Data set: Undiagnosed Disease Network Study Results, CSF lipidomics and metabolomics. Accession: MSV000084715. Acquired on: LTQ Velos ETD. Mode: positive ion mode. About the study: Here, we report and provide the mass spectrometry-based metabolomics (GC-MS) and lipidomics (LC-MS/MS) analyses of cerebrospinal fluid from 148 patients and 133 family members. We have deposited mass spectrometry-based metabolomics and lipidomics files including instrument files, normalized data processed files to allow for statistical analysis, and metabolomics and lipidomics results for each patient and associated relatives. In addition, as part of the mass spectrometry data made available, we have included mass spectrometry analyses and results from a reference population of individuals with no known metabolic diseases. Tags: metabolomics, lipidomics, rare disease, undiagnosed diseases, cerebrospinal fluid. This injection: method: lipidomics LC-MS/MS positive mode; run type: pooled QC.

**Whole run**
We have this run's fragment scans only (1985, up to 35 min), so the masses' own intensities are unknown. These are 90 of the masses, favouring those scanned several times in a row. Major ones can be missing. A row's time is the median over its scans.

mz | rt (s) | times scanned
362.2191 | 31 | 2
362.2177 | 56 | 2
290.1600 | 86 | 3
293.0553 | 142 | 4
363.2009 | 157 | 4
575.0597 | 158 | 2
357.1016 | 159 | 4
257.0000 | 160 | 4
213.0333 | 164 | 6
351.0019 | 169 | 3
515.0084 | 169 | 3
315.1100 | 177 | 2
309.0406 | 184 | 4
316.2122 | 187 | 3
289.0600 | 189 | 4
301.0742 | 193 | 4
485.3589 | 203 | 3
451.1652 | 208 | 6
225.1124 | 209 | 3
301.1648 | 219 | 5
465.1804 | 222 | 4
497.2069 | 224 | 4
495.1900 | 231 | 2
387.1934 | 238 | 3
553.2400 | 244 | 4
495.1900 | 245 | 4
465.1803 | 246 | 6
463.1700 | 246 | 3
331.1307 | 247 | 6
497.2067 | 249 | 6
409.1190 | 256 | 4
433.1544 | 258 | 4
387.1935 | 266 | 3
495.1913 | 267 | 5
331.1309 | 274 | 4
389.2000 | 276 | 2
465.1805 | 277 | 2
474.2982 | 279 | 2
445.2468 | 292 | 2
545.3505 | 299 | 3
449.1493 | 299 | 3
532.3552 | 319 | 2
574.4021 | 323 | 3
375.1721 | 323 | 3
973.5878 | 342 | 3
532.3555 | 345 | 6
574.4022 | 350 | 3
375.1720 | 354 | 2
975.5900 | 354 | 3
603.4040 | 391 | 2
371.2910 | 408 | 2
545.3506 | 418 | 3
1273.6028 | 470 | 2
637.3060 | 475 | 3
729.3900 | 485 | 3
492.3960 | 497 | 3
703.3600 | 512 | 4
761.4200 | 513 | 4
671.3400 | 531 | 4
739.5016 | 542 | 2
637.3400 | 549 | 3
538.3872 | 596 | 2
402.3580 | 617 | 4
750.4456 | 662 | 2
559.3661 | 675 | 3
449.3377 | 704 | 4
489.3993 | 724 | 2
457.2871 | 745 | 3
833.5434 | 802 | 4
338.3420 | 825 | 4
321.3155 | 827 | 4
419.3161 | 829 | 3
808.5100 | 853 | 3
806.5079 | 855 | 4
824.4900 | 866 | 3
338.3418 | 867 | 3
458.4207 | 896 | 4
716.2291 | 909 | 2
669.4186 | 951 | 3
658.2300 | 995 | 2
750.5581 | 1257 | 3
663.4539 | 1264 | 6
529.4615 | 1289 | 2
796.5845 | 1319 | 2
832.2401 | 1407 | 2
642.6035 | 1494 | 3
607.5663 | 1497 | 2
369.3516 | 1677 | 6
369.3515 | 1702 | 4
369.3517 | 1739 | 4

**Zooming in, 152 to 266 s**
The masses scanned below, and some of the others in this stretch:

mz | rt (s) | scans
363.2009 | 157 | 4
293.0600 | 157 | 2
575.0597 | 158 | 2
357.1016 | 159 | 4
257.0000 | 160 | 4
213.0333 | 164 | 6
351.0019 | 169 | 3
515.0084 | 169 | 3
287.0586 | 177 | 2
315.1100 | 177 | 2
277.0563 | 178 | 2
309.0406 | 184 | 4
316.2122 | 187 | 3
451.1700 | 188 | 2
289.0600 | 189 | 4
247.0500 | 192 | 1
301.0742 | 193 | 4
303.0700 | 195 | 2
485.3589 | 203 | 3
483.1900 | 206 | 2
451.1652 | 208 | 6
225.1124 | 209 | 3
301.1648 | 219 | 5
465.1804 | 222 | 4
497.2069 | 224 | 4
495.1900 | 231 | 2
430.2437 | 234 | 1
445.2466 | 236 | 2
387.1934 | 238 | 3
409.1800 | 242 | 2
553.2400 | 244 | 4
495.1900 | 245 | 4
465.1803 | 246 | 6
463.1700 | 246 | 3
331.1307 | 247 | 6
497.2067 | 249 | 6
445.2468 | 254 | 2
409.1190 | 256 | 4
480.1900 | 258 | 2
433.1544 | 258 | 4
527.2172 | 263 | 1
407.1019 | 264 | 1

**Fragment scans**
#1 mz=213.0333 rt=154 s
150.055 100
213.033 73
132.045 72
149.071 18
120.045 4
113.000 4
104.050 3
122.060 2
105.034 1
Tentative: Zonisamide (C8H8N2O3S, [M+H]+), NS(=O)(=O)Cc1noc2ccccc12, or a close isomer. Class: Organoheterocyclic compounds > Benzisoxazoles.
Annotated peaks:
213.033 = C8H9N2O3S+ (precursor)
150.055 = C8H8NO2+ loss of HNOS
149.071 = C8H9N2O+ loss of O2S
132.045 = C8H6NO+ loss of H3NO2S
120.045 = C7H6NO+ loss of CH3NO2S
105.034 = C7H5O+
104.050 = C7H6N+

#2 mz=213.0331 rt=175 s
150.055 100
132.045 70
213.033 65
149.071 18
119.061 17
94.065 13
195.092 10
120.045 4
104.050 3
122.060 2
[M+H]+ of C8H8N2O3S, probably Zonisamide, NS(=O)(=O)Cc1noc2ccccc12. Likely class: Benzofurans.
Structure candidates for C8H8N2O3S [M+H]+, most likely first:
Zonisamide, NS(=O)(=O)Cc1noc2ccccc12, p=0.83
4-methyl-1,2-benzoxazole-3-sulfonamide, Cc1cccc2onc(S(N)(=O)=O)c12, p=0.04
other, p=0.13
Annotated peaks:
213.033 = C8H9N2O3S+ (precursor)
150.055 = C8H8NO2+ loss of HNOS
149.071 = C8H9N2O+ loss of O2S
132.045 = C8H6NO+ loss of H3NO2S
120.045 = C7H6NO+ loss of CH3NO2S
119.061 = C7H7N2+ loss of CH2O3S
94.065 = C6H8N+

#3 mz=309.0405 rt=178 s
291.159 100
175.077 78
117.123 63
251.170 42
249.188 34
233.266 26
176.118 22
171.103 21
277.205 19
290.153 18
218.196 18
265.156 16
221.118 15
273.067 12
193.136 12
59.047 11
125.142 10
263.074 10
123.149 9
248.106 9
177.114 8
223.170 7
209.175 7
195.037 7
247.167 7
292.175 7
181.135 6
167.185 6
Best ion formula, uncertain: C15H11ClN2NaO2+. Another ion of the same compound would help confirm this.

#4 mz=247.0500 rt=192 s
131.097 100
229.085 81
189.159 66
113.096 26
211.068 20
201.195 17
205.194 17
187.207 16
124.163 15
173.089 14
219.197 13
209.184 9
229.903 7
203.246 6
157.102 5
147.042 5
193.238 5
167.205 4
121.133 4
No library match. Formula: undetermined.

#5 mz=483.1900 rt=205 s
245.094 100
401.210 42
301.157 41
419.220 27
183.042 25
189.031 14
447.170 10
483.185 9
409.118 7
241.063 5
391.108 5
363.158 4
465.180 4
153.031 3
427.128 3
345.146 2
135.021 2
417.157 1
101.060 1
Likely metal adduct ion.

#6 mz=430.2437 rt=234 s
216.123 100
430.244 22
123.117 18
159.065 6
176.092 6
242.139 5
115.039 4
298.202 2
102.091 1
The ion is C21H36NO8+. Likely class: Carboxylic acids and derivatives.
Annotated peaks:
430.244 = C21H36NO8+ (precursor)
242.139 = C12H20NO4+
216.123 = C10H18NO4+
176.092 = C7H14NO4+
159.065 = C7H11O4+
123.117 = C9H15+
115.039 = C5H7O3+

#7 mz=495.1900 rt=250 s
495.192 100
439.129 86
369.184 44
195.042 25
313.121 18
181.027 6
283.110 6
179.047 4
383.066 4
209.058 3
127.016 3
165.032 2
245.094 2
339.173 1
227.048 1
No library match. Formula candidates: C21H37O9P2+ 0.75. The first would be C21H36O9P2 as [M+H]+. Assuming C21H37O9P2+: peaks explained: 439.129 C17H29O9P2+, 383.066 C13H21O9P2+, 369.184 C19H30O5P+, 313.121 C15H22O5P+, 283.110 C14H20O4P+, 195.042 C6H12O5P+, 181.027 C5H10O5P+, 179.047 C6H12O4P+. Neutral losses: C4H8 to 439.129.

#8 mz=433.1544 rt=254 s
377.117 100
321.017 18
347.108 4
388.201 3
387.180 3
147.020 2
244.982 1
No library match. Formula candidates: C28H21N2O3+ 0.20; C20H25N4O5S+ 0.11.

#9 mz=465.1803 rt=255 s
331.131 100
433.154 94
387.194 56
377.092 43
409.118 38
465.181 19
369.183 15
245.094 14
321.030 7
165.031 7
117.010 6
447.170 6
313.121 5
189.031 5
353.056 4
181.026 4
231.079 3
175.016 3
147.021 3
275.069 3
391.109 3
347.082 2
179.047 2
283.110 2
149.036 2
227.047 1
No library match. Formula candidates: C20H35O8P2+ 0.65. The first would be C20H34O8P2 as [M+H]+. Assuming C20H35O8P2+: assigned ions: 447.170 C20H33O7P2+, 433.154 C19H31O7P2+, 409.118 C16H27O8P2+, 377.092 C15H23O7P2+, 369.183 C19H30O5P+, 353.056 C12H19O8P2+, 321.030 C11H15O7P2+, 313.121 C15H22O5P+, 245.094 C11H18O4P+, 189.031 C7H10O4P+, 181.026 C5H10O5P+, 165.031 C5H10O4P+. Neutral losses: CH4O to 433.154, C4H8 to 409.118.

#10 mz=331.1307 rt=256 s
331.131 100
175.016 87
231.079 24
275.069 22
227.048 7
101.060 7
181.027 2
Best ion formula, uncertain: C15H24O6P+.
Structure candidates for C15H23O6P [M+H]+, most likely first:
CCCCOP(=O)(OCC1(CO)COC1)Oc1ccccc1 (in silico), p=0.15
other, p=0.85
Annotated peaks:
331.131 = C15H24O6P+ (precursor)
275.069 = C11H16O6P+ loss of C4H8
231.079 = C10H16O4P+
227.048 = C10H12O4P+
175.016 = C6H8O4P+
101.060 = C5H9O2+

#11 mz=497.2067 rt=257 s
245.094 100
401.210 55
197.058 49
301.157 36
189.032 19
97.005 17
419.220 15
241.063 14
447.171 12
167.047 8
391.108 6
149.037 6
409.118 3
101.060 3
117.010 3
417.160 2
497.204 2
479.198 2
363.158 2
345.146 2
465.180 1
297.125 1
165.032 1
Best ion formula, uncertain: C21H39O9P2+.
Annotated peaks:
497.204 = C21H39O9P2+ (precursor)
447.171 = C20H33O7P2+
401.210 = C20H34O6P+ loss of CH5O3P
301.157 = C15H26O4P+
245.094 = C11H18O4P+
241.063 = C11H14O4P+
197.058 = C6H14O5P+
189.032 = C7H10O4P+
167.047 = C5H12O4P+
149.037 = C5H10O3P+
97.005 = CH6O3P+

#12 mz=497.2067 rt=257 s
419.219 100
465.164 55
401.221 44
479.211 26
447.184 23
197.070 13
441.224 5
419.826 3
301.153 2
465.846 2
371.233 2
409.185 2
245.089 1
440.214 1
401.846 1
Best ion formula, uncertain: C25H30ClN6O3+. This scan alone may not settle the call.

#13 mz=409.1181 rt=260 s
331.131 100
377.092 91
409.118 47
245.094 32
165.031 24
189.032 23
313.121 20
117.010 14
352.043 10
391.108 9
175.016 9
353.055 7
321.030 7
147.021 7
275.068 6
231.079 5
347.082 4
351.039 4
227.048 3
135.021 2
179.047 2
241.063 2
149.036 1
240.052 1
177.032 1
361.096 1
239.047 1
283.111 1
Likely metal adduct ion.

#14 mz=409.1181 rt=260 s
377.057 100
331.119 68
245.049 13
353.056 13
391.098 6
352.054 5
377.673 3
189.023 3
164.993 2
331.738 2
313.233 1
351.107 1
Likely metal adduct ion. This scan alone may not settle the call.

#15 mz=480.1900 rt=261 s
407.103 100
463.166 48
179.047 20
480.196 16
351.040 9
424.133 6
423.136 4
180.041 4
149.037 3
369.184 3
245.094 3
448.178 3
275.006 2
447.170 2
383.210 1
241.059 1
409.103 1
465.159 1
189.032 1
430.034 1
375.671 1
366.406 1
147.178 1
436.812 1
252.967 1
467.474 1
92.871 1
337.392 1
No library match. Formula candidates: C23H31ClN3O6+ 0.12; C24H31KN3O5+ 0.10.

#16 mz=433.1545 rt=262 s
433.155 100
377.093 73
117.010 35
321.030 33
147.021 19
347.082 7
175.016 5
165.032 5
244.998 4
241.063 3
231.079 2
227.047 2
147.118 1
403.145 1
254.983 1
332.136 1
Best ion formula, uncertain: C19H31O7P2+.
Structure candidates for C19H30O7P2 [M+H]+, most likely first:
CC(C)(C)c1ccc(OP2(=O)OCC3(COP(=O)(O)C3)CO2)c(C(C)(C)C)c1 (in silico), p=0.16
other, p=0.84
Annotated peaks:
433.155 = C19H31O7P2+ (precursor)
377.093 = C15H23O7P2+ loss of C4H8
347.082 = C14H21O6P2+ loss of C5H10O
321.030 = C11H15O7P2+
244.998 = C5H11O7P2+
175.016 = C6H8O4P+
165.032 = C5H10O4P+
147.021 = C5H8O3P+

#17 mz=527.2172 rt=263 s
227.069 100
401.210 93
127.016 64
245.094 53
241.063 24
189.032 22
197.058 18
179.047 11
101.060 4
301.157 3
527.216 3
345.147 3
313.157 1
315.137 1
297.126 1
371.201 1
Ion C22H41O10P2+, likely [M+H]+ of C22H40O10P2; structure open.
Structure candidates for C22H40O10P2 [M+H]+, most likely first:
COP(=O)(OC)OCC(CO)(CO)COP(=O)(OC)Oc1ccc(C(C)(C)C)cc1C(C)(C)C (in silico), p=0.14
other, p=0.86
Annotated peaks:
527.216 = C22H41O10P2+ (precursor)
401.210 = C20H34O6P+
245.094 = C11H18O4P+
241.063 = C11H14O4P+
227.069 = C7H16O6P+
197.058 = C6H14O5P+
189.032 = C7H10O4P+
179.047 = C6H12O4P+
127.016 = C2H8O4P+
101.060 = C5H9O2+

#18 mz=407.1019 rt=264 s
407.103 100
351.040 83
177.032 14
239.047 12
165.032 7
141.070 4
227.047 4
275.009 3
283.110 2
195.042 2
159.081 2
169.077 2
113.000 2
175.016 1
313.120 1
Best ion formula, uncertain: C16H25O8P2+.
Structure candidates for C16H24O8P2 [M+H]+, most likely first:
COP1(=O)OCC2(CO1)COP(=O)(Oc1ccc(C(C)(C)C)cc1)OC2 (in silico), p=0.14
other, p=0.86
Annotated peaks:
407.103 = C16H25O8P2+ (precursor)
351.040 = C12H17O8P2+ loss of C4H8
239.047 = C11H12O4P+
227.047 = C10H12O4P+
177.032 = C6H10O4P+
165.032 = C5H10O4P+
141.070 = C11H9+

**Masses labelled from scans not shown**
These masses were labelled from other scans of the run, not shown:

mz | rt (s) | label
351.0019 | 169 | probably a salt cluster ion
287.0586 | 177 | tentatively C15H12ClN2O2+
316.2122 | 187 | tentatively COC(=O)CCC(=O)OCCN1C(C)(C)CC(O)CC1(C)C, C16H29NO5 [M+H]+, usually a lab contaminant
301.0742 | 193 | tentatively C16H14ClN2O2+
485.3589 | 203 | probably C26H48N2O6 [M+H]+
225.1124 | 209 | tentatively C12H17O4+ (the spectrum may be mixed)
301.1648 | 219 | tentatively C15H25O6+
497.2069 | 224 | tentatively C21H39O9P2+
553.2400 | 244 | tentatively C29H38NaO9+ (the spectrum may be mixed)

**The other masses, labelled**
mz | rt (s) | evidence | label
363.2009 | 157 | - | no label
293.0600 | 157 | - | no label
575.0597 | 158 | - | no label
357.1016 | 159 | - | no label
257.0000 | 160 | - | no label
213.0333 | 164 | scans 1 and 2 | likely Zonisamide, C8H8N2O3S [M+H]+
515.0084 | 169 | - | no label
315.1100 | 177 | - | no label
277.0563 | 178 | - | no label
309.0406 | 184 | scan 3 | tentatively C15H11ClN2NaO2+
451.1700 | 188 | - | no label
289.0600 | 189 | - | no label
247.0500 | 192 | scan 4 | no label
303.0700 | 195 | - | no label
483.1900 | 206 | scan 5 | probably a metal adduct ion
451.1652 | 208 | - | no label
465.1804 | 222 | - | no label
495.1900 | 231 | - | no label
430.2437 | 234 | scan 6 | C21H36NO8+
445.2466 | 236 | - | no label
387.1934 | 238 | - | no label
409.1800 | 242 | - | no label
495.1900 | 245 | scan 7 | no label
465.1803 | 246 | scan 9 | no label
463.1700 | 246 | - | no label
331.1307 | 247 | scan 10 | tentatively C15H24O6P+
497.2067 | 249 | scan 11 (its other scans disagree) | tentatively C21H39O9P2+
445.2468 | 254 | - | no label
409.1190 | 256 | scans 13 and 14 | probably a metal adduct ion
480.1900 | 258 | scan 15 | no label
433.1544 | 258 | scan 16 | tentatively C19H31O7P2+
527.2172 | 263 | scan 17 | probably C22H40O10P2 [M+H]+
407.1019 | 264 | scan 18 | tentatively C16H25O8P2+